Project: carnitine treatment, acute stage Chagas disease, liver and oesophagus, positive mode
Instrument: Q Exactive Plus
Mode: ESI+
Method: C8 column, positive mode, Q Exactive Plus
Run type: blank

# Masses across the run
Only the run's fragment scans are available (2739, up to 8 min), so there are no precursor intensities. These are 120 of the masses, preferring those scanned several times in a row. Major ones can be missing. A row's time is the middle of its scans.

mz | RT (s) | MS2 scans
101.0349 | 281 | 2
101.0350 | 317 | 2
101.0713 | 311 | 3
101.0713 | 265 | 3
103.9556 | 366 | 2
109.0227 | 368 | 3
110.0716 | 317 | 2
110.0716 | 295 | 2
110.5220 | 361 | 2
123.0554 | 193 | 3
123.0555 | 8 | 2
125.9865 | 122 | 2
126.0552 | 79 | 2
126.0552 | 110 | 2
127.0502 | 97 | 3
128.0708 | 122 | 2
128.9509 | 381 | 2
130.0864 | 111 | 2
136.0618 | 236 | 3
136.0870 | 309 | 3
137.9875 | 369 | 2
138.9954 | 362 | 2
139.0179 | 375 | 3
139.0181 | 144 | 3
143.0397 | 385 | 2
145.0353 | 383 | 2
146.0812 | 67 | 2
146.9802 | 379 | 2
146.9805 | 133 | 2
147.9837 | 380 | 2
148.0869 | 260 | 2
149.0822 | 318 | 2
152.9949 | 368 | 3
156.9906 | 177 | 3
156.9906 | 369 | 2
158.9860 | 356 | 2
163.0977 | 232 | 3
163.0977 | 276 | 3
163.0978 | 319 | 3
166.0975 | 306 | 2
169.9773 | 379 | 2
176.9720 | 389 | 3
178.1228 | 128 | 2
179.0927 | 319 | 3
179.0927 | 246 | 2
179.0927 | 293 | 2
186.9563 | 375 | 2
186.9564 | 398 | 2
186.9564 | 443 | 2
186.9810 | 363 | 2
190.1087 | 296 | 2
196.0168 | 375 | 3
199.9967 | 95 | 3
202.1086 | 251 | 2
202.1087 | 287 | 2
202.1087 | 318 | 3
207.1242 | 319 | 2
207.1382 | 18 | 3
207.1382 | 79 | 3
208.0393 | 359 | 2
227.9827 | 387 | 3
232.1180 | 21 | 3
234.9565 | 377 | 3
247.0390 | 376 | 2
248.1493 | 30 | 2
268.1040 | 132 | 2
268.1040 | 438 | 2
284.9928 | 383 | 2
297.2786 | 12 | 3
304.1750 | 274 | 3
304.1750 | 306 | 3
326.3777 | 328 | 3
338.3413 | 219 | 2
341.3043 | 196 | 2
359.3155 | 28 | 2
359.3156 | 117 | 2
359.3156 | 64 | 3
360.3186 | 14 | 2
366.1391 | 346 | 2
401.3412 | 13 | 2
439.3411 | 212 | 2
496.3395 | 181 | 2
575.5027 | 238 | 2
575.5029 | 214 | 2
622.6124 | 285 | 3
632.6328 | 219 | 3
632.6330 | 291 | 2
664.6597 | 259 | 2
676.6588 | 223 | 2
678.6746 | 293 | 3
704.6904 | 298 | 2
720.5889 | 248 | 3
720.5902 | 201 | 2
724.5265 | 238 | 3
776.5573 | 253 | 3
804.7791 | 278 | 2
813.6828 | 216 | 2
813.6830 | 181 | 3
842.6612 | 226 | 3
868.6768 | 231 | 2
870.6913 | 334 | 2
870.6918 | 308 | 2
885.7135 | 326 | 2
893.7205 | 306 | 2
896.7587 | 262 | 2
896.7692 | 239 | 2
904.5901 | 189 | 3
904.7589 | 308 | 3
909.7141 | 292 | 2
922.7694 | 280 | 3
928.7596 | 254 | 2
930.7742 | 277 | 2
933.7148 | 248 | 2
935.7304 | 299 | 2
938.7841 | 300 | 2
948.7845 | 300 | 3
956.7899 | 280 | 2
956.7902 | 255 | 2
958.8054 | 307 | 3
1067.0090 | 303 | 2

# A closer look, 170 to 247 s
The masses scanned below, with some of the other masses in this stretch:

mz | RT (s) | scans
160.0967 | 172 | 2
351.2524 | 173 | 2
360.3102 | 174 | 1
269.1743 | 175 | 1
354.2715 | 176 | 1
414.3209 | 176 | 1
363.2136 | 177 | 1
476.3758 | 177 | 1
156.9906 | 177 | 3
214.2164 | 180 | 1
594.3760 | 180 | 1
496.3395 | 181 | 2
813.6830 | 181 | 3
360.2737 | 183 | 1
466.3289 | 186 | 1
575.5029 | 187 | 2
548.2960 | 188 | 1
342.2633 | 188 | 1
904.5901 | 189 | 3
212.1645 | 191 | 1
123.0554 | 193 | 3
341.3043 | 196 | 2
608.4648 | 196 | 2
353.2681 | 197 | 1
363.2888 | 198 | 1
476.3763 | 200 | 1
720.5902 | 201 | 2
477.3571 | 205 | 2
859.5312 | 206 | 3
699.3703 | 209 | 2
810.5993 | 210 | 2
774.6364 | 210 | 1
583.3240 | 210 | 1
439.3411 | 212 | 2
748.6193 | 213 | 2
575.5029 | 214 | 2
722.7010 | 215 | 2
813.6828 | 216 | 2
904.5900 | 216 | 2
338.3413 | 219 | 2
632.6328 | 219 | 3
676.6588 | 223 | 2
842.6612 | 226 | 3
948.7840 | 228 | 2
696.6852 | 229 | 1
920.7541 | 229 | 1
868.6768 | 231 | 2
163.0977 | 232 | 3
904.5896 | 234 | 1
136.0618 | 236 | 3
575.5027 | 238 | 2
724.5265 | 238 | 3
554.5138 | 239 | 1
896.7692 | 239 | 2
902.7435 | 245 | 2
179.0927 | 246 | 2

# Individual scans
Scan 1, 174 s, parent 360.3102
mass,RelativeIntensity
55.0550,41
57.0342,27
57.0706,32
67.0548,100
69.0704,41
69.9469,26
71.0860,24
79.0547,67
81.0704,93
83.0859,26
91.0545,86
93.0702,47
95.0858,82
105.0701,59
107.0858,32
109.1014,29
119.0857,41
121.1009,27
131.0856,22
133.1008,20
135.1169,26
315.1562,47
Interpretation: Ion formula probably C20H42NO4+. Confidence 0.70.
Peak formulas, by exact mass:
- m/z 55.0550 C4H7+
- m/z 57.0342 C3H5O+
- m/z 57.0706 C4H9+
- m/z 67.0548 C5H7+
- m/z 69.0704 C5H9+
- m/z 71.0860 C5H11+
- m/z 79.0547 C6H7+
- m/z 81.0704 C6H9+
- m/z 83.0859 C6H11+
- m/z 91.0545 C7H7+
- m/z 93.0702 C7H9+
- m/z 95.0858 C7H11+
- m/z 105.0701 C8H9+
- m/z 107.0858 C8H11+
- m/z 109.1014 C8H13+
- m/z 119.0857 C9H11+
- m/z 131.0856 C10H11+
- m/z 133.1008 C10H13+
- m/z 135.1169 C10H15+

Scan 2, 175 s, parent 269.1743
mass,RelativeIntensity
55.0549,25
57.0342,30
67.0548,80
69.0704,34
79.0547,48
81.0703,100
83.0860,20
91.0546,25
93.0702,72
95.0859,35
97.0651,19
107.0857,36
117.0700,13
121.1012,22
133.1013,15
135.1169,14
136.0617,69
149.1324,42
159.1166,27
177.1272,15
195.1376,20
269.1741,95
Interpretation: Composition C15H25O4+; not identified further. Confidence 1.00.
Peak formulas, by exact mass:
- m/z 55.0549 C4H7+
- m/z 57.0342 C3H5O+
- m/z 67.0548 C5H7+
- m/z 69.0704 C5H9+
- m/z 79.0547 C6H7+
- m/z 81.0703 C6H9+
- m/z 83.0860 C6H11+
- m/z 91.0546 C7H7+
- m/z 93.0702 C7H9+
- m/z 95.0859 C7H11+
- m/z 97.0651 C6H9O+
- m/z 107.0857 C8H11+
- m/z 117.0700 C9H9+
- m/z 133.1013 C10H13+
- m/z 135.1169 C10H15+
- m/z 149.1324 C11H17+
- m/z 159.1166 C12H15+
- m/z 177.1272 C12H17O+
- m/z 195.1376 C12H19O2+
- m/z 269.1741 C15H25O4+ precursor

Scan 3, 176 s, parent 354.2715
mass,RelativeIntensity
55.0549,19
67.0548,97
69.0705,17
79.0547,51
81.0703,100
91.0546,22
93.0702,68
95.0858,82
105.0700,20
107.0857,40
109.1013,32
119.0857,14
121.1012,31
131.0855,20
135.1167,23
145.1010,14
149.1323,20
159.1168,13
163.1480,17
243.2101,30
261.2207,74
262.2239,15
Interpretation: By mass alone: 149.1323 C11H17+, 145.1010 C11H13+, 135.1167 C10H15+, 131.0855 C10H11+, 119.0857 C9H11+, 109.1013 C8H13+, 107.0857 C8H11+, 105.0700 C8H9+, 95.0858 C7H11+, 93.0702 C7H9+, 91.0546 C7H7+, 81.0703 C6H9+, 79.0547 C6H7+, 69.0705 C5H9+, 67.0548 C5H7+, 55.0549 C4H7+. Often a marker: 91.0546 (benzyl or tropylium); isomers are possible.

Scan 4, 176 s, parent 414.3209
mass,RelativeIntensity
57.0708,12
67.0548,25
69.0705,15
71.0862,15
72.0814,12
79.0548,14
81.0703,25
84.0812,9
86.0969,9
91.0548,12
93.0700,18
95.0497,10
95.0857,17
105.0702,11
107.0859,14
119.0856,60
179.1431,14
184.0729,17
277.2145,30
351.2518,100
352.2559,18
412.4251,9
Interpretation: Ion C23H44NO5+, likely [M+NH4]+ of C23H40O5; structure open. Confidence 0.90.
Peak formulas, by exact mass:
- m/z 57.0708 C4H9+
- m/z 67.0548 C5H7+
- m/z 69.0705 C5H9+
- m/z 71.0862 C5H11+
- m/z 79.0548 C6H7+
- m/z 81.0703 C6H9+
- m/z 91.0548 C7H7+
- m/z 93.0700 C7H9+
- m/z 95.0497 C6H7O+
- m/z 95.0857 C7H11+
- m/z 105.0702 C8H9+
- m/z 107.0859 C8H11+
- m/z 119.0856 C9H11+
- m/z 179.1431 C12H19O+

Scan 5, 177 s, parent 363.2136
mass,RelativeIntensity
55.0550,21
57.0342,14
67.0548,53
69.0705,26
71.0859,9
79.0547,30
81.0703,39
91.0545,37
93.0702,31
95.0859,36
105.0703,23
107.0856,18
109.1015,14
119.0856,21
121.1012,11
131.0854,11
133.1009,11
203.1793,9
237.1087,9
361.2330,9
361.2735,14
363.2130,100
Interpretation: Level 3: related to the [M+Na]+ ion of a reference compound, CC(=O)OC1C(O)C(C)(O)C(C=CC(=O)O)C2(C)CCCC(C)(C)C12, with +H2 -O (-13.9793 Da). (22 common, 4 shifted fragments) That gives C19H32O5 ([M+Na]+). The link is tentative.
Peak formulas, by exact mass:
- m/z 55.0550 C4H7+
- m/z 57.0342 C3H5O+
- m/z 67.0548 C5H7+
- m/z 69.0705 C5H9+
- m/z 71.0859 C5H11+
- m/z 79.0547 C6H7+
- m/z 81.0703 C6H9+
- m/z 91.0545 C7H7+
- m/z 93.0702 C7H9+
- m/z 95.0859 C7H11+
- m/z 105.0703 C8H9+
- m/z 107.0856 C8H11+
- m/z 109.1015 C8H13+
- m/z 119.0856 C9H11+
- m/z 131.0854 C10H11+
- m/z 133.1009 C10H13+
- m/z 363.2130 C19H32NaO5+ precursor

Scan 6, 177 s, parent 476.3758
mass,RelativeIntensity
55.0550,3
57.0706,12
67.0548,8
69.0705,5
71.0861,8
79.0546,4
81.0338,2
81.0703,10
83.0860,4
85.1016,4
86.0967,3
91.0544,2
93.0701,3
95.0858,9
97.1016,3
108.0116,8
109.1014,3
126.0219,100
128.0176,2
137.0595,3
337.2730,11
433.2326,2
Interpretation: Ion C26H54NO4S+, likely [M+H]+ of C26H53NO4S; structure open. Confidence 0.99. Class: Fatty Acyls.
Peak formulas, by exact mass:
- m/z 57.0706 C4H9+
- m/z 67.0548 C5H7+
- m/z 69.0705 C5H9+
- m/z 71.0861 C5H11+
- m/z 79.0546 C6H7+
- m/z 81.0703 C6H9+
- m/z 95.0858 C7H11+
- m/z 108.0116 C2H6NO2S+
- m/z 126.0219 C2H8NO3S+
Structure candidates for C26H53NO4S [M+H]+, most likely first:
- N-tetracosanoyl-taurine, CCCCCCCCCCCCCCCCCCCCCCCC(=O)NCCS(=O)(=O)O, p=0.54
- none of these, p=0.46

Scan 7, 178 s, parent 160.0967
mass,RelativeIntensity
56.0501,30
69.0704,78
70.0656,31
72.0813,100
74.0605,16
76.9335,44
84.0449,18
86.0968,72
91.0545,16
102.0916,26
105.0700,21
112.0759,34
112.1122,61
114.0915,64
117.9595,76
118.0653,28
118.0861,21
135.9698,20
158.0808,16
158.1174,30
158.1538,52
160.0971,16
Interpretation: Ion C7H14NO3+, likely [M+H]+ of C7H13NO3; structure open. Confidence 0.95.
Peak formulas, by exact mass:
- m/z 56.0501 C3H6N+
- m/z 69.0704 C5H9+
- m/z 70.0656 C4H8N+
- m/z 72.0813 C4H10N+
- m/z 74.0605 C3H8NO+
- m/z 84.0449 C4H6NO+
- m/z 86.0968 C5H12N+
- m/z 102.0916 C5H12NO+
- m/z 112.0759 C6H10NO+
- m/z 114.0915 C6H12NO+
- m/z 118.0861 C5H12NO2+
- m/z 160.0971 C7H14NO3+ precursor

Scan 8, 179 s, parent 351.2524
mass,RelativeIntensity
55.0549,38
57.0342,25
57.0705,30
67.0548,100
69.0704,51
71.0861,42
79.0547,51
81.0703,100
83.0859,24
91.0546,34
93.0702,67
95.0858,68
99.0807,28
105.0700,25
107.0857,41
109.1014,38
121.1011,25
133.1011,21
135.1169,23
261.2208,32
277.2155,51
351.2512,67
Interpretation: C21H34O4, [M+H]+: 10-Gingerol or an isomer (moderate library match). CCCCCCCCCC(O)CC(=O)CCc1ccc(O)c(OC)c1 Branching and double-bond position are not determined by this spectrum. Class: Benzenoids > Phenols.
Peak formulas, by exact mass:
- m/z 55.0549 C4H7+
- m/z 57.0342 C3H5O+
- m/z 57.0705 C4H9+
- m/z 67.0548 C5H7+
- m/z 69.0704 C5H9+
- m/z 71.0861 C5H11+
- m/z 79.0547 C6H7+
- m/z 81.0703 C6H9+
- m/z 83.0859 C6H11+
- m/z 91.0546 C7H7+
- m/z 93.0702 C7H9+
- m/z 95.0858 C7H11+
- m/z 105.0700 C8H9+
- m/z 107.0857 C8H11+
- m/z 109.1014 C8H13+
- m/z 133.1011 C10H13+
- m/z 135.1169 C10H15+
- m/z 351.2512 C21H35O4+ precursor

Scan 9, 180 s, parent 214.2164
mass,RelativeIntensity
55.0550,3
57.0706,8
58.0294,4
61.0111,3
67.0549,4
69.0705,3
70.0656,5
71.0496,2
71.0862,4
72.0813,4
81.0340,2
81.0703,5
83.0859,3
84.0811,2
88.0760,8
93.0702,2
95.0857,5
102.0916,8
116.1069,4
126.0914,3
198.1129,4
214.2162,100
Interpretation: Composition C13H28NO+; not identified further. Confidence 1.00.
Peak formulas, by exact mass:
- m/z 55.0550 C4H7+
- m/z 57.0706 C4H9+
- m/z 58.0294 C2H4NO+
- m/z 67.0549 C5H7+
- m/z 69.0705 C5H9+
- m/z 70.0656 C4H8N+
- m/z 71.0496 C4H7O+
- m/z 71.0862 C5H11+
- m/z 72.0813 C4H10N+
- m/z 81.0703 C6H9+
- m/z 83.0859 C6H11+
- m/z 84.0811 C5H10N+
- m/z 88.0760 C4H10NO+
- m/z 93.0702 C7H9+
- m/z 95.0857 C7H11+
- m/z 102.0916 C5H12NO+
- m/z 116.1069 C6H14NO+
- m/z 214.2162 C13H28NO+ precursor

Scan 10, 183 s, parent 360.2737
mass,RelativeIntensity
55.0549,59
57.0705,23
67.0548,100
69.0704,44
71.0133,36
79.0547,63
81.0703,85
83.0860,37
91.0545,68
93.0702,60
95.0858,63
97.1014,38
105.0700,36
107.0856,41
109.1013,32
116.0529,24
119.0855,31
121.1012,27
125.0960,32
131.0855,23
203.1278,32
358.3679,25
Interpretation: Ion C19H38NO5+, likely [M+NH4]+ of C19H34O5; structure open. Confidence 0.82.
Peak formulas, by exact mass:
- m/z 55.0549 C4H7+
- m/z 57.0705 C4H9+
- m/z 67.0548 C5H7+
- m/z 69.0704 C5H9+
- m/z 71.0133 C3H3O2+
- m/z 79.0547 C6H7+
- m/z 81.0703 C6H9+
- m/z 83.0860 C6H11+
- m/z 91.0545 C7H7+
- m/z 93.0702 C7H9+
- m/z 95.0858 C7H11+
- m/z 97.1014 C7H13+
- m/z 105.0700 C8H9+
- m/z 107.0856 C8H11+
- m/z 109.1013 C8H13+
- m/z 119.0855 C9H11+
- m/z 125.0960 C8H13O+
- m/z 131.0855 C10H11+
- m/z 203.1278 C10H19O4+

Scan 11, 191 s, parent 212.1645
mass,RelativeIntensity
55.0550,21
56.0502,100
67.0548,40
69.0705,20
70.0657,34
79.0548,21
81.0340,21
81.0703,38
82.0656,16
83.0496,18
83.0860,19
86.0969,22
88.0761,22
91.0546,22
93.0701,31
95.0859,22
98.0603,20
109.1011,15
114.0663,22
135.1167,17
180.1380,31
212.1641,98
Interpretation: Composition C12H22NO2+; not identified further. Confidence 0.99.
Peak formulas, by exact mass:
- m/z 55.0550 C4H7+
- m/z 56.0502 C3H6N+
- m/z 67.0548 C5H7+
- m/z 69.0705 C5H9+
- m/z 70.0657 C4H8N+
- m/z 79.0548 C6H7+
- m/z 81.0340 C5H5O+
- m/z 81.0703 C6H9+
- m/z 82.0656 C5H8N+
- m/z 83.0496 C5H7O+
- m/z 83.0860 C6H11+
- m/z 86.0969 C5H12N+
- m/z 88.0761 C4H10NO+
- m/z 91.0546 C7H7+
- m/z 93.0701 C7H9+
- m/z 95.0859 C7H11+
- m/z 98.0603 C5H8NO+
- m/z 109.1011 C8H13+
- m/z 135.1167 C10H15+
- m/z 180.1380 C11H18NO+
- m/z 212.1641 C12H22NO2+ precursor

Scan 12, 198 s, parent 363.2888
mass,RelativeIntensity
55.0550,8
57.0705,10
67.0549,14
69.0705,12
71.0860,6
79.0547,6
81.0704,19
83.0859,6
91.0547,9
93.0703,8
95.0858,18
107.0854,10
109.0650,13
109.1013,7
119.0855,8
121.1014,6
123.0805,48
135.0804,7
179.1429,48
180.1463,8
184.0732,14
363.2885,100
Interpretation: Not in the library, but it fragments like 5-(1,2,4a,5-tetramethyl-7-oxo-3,4,8,8a-tetrahydro-2H-naphthalen-1-yl)-3-methylpentanoic acid (CC1=CC(=O)CC2C1(C)CCC(C)C2(C)CCC(C)CC(=O)O) offset by +42.0470 = +C3H6. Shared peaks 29, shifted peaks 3. Likely C23H38O3, observed as [M+H]+. Treat the relationship as a lead only.
Peak formulas, by exact mass:
- m/z 55.0550 C4H7+
- m/z 57.0705 C4H9+
- m/z 67.0549 C5H7+
- m/z 69.0705 C5H9+
- m/z 79.0547 C6H7+
- m/z 81.0704 C6H9+
- m/z 83.0859 C6H11+
- m/z 91.0547 C7H7+
- m/z 93.0703 C7H9+
- m/z 95.0858 C7H11+
- m/z 107.0854 C8H11+
- m/z 109.0650 C7H9O+
- m/z 109.1013 C8H13+
- m/z 119.0855 C9H11+
- m/z 123.0805 C8H11O+
- m/z 135.0804 C9H11O+
- m/z 179.1429 C12H19O+
- m/z 363.2885 C23H39O3+ precursor

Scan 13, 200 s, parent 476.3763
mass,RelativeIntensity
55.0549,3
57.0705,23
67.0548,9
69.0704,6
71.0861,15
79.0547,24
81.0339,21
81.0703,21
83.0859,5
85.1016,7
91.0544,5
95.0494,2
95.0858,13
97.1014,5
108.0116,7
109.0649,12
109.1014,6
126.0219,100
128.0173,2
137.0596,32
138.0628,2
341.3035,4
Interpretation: Ion C26H54NO4S+, likely [M+H]+ of C26H53NO4S; structure open. Confidence 0.99. Class: Fatty Acyls.
Peak formulas, by exact mass:
- m/z 57.0705 C4H9+
- m/z 67.0548 C5H7+
- m/z 69.0704 C5H9+
- m/z 71.0861 C5H11+
- m/z 79.0547 C6H7+
- m/z 81.0339 C5H5O+
- m/z 81.0703 C6H9+
- m/z 83.0859 C6H11+
- m/z 85.1016 C6H13+
- m/z 91.0544 C7H7+
- m/z 95.0858 C7H11+
- m/z 97.1014 C7H13+
- m/z 108.0116 C2H6NO2S+
- m/z 109.0649 C7H9O+
- m/z 109.1014 C8H13+
- m/z 126.0219 C2H8NO3S+
- m/z 137.0596 C8H9O2+
Structure candidates for C26H53NO4S [M+H]+, most likely first:
- N-tetracosanoyl-taurine, CCCCCCCCCCCCCCCCCCCCCCCC(=O)NCCS(=O)(=O)O, p=0.53
- none of these, p=0.47

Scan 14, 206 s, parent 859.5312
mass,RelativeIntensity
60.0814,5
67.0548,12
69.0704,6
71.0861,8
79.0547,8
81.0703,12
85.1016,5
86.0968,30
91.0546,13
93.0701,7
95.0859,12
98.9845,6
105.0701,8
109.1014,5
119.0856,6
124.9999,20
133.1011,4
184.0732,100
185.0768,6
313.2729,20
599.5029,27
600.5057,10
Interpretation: By mass alone: 119.0856 C9H11+, 105.0701 C8H9+, 95.0859 C7H11+, 93.0701 C7H9+, 91.0546 C7H7+, 86.0968 C5H12N+, 85.1016 C6H13+, 81.0703 C6H9+, 79.0547 C6H7+, 71.0861 C5H11+, 69.0704 C5H9+, 67.0548 C5H7+, 60.0814 C3H10N+.

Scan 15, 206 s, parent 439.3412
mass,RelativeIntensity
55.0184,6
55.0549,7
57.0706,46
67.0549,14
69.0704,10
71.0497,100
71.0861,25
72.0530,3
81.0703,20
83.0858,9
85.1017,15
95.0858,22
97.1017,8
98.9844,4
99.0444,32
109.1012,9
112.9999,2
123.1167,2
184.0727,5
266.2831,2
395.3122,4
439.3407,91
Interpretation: Composition C26H47O5+; not identified further. Confidence 0.97.
Peak formulas, by exact mass:
- m/z 55.0184 C3H3O+
- m/z 55.0549 C4H7+
- m/z 57.0706 C4H9+
- m/z 67.0549 C5H7+
- m/z 69.0704 C5H9+
- m/z 71.0497 C4H7O+
- m/z 71.0861 C5H11+
- m/z 81.0703 C6H9+
- m/z 83.0858 C6H11+
- m/z 85.1017 C6H13+
- m/z 95.0858 C7H11+
- m/z 97.1017 C7H13+
- m/z 99.0444 C5H7O2+
- m/z 109.1012 C8H13+
- m/z 439.3407 C26H47O5+ precursor

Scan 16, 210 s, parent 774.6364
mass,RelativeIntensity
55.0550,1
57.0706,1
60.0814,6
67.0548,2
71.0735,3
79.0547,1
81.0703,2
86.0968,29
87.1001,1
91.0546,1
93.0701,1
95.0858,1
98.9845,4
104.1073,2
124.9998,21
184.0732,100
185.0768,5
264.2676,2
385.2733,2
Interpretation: Level 3: PC O-36:1 | C44H88NO7P | [M+H]+.
Peak formulas, by exact mass:
- m/z 60.0814 C3H10N+
- m/z 86.0968 C5H12N+
- m/z 124.9998 C2H6O4P+
- m/z 184.0732 C5H15NO4P+

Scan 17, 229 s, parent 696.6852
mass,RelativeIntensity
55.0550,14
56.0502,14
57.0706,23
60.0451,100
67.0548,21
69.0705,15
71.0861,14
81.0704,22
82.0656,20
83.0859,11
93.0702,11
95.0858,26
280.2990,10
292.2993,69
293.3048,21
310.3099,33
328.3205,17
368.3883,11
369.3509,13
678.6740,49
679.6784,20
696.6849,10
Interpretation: Ion C44H90NO4+, likely [M+H]+ of C44H89NO4; structure open. Confidence 0.92. Class: Sphingolipids.
Peak formulas, by exact mass:
- m/z 55.0550 C4H7+
- m/z 56.0502 C3H6N+
- m/z 57.0706 C4H9+
- m/z 60.0451 C2H6NO+
- m/z 67.0548 C5H7+
- m/z 69.0705 C5H9+
- m/z 71.0861 C5H11+
- m/z 81.0704 C6H9+
- m/z 82.0656 C5H8N+
- m/z 83.0859 C6H11+
- m/z 93.0702 C7H9+
- m/z 95.0858 C7H11+
- m/z 368.3883 C24H50NO+
- m/z 696.6849 C44H90NO4+ precursor

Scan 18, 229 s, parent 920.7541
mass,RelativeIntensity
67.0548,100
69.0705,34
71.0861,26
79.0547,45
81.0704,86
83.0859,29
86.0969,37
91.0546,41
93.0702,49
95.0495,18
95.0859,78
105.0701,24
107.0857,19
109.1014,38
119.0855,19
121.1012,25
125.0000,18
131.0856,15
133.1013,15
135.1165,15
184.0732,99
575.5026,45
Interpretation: By mass alone: 133.1013 C10H13+, 131.0856 C10H11+, 119.0855 C9H11+, 109.1014 C8H13+, 107.0857 C8H11+, 105.0701 C8H9+, 95.0859 C7H11+, 95.0495 C6H7O+, 93.0702 C7H9+, 91.0546 C7H7+, 86.0969 C5H12N+, 83.0859 C6H11+, 81.0704 C6H9+, 79.0547 C6H7+, 71.0861 C5H11+, 69.0705 C5H9+, 67.0548 C5H7+. Often a marker: 91.0546 (benzyl or tropylium); isomers are possible.

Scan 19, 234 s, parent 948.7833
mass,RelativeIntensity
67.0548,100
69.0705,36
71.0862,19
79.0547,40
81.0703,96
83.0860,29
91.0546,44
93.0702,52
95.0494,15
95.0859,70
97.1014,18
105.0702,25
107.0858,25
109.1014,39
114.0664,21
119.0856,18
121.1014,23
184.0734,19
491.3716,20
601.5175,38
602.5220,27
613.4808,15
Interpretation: By mass alone: 119.0856 C9H11+, 114.0664 C4H8N3O+, 109.1014 C8H13+, 107.0858 C8H11+, 105.0702 C8H9+, 97.1014 C7H13+, 95.0859 C7H11+, 95.0494 C6H7O+, 93.0702 C7H9+, 91.0546 C7H7+, 83.0860 C6H11+, 81.0703 C6H9+, 79.0547 C6H7+, 71.0862 C5H11+, 69.0705 C5H9+, 67.0548 C5H7+. Often a marker: 91.0546 (benzyl or tropylium); isomers are possible.

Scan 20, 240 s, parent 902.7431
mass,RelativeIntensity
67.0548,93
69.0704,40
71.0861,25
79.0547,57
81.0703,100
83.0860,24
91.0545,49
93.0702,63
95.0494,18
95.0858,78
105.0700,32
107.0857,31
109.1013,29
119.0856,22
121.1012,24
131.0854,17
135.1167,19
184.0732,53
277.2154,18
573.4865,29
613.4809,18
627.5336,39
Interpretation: By mass alone: 135.1167 C10H15+, 131.0854 C10H11+, 119.0856 C9H11+, 109.1013 C8H13+, 107.0857 C8H11+, 105.0700 C8H9+, 95.0858 C7H11+, 95.0494 C6H7O+, 93.0702 C7H9+, 91.0545 C7H7+, 83.0860 C6H11+, 81.0703 C6H9+, 79.0547 C6H7+, 71.0861 C5H11+, 69.0704 C5H9+, 67.0548 C5H7+. Often a marker: 91.0545 (benzyl or tropylium); isomers are possible.

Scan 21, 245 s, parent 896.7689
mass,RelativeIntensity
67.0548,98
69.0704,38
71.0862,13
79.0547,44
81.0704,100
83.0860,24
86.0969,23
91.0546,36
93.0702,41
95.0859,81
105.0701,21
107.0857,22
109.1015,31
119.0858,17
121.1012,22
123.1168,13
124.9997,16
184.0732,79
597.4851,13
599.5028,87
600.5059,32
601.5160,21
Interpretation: Formula only (level 4): ion C57H102NO6+; adduct uncertain.
Peak formulas, by exact mass:
- m/z 67.0548 C5H7+
- m/z 69.0704 C5H9+
- m/z 71.0862 C5H11+
- m/z 79.0547 C6H7+
- m/z 81.0704 C6H9+
- m/z 83.0860 C6H11+
- m/z 86.0969 C5H12N+
- m/z 91.0546 C7H7+
- m/z 93.0702 C7H9+
- m/z 95.0859 C7H11+
- m/z 105.0701 C8H9+
- m/z 107.0857 C8H11+
- m/z 109.1015 C8H13+
- m/z 119.0858 C9H11+
- m/z 123.1168 C9H15+
- m/z 599.5028 C39H67O4+

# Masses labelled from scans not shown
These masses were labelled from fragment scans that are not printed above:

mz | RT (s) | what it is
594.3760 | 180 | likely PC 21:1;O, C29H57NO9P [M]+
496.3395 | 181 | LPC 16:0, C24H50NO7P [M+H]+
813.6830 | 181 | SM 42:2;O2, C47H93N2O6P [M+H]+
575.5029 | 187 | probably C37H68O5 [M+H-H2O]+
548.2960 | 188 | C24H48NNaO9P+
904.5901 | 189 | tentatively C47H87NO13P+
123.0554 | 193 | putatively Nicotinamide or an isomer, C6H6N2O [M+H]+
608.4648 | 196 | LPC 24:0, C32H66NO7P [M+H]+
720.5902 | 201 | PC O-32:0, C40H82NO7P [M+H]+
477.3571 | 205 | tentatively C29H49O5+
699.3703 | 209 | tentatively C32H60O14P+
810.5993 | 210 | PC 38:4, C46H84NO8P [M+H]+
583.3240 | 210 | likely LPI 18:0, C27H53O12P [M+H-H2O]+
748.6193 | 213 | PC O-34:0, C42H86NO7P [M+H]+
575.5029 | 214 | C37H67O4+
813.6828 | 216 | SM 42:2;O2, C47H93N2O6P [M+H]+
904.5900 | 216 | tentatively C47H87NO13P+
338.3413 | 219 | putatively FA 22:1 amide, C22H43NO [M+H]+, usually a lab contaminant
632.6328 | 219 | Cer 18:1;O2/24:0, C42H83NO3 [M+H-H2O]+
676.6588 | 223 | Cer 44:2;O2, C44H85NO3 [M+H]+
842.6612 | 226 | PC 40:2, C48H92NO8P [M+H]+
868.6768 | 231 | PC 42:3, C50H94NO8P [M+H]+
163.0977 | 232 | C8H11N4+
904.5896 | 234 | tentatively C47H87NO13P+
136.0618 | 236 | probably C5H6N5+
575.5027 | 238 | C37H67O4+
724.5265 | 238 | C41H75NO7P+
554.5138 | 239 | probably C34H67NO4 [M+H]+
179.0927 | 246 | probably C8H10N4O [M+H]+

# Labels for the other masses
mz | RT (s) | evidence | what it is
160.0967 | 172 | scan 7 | probably C7H13NO3 [M+H]+
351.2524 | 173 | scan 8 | tentatively 10-Gingerol or an isomer, C21H34O4 [M+H]+
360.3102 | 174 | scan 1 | tentatively C20H42NO4+
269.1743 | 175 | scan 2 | C15H25O4+
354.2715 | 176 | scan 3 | not assigned
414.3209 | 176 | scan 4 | probably C23H40O5 [M+NH4]+
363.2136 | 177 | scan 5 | probably C19H32O5 [M+Na]+
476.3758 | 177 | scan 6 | probably C26H53NO4S [M+H]+
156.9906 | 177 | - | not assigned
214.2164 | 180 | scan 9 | C13H28NO+
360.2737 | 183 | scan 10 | probably C19H34O5 [M+NH4]+
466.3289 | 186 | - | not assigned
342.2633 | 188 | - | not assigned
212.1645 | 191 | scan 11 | C12H22NO2+
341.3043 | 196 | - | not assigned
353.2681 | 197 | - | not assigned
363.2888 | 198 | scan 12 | probably C23H38O3 [M+H]+
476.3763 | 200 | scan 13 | probably C26H53NO4S [M+H]+
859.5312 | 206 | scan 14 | not assigned
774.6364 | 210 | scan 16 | PC O-36:1, C44H88NO7P [M+H]+
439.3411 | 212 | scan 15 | C26H47O5+
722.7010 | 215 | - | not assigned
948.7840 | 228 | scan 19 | not assigned
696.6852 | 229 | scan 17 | probably C44H89NO4 [M+H]+
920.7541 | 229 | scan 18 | not assigned
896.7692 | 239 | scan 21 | C57H102NO6+
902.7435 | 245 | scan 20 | not assigned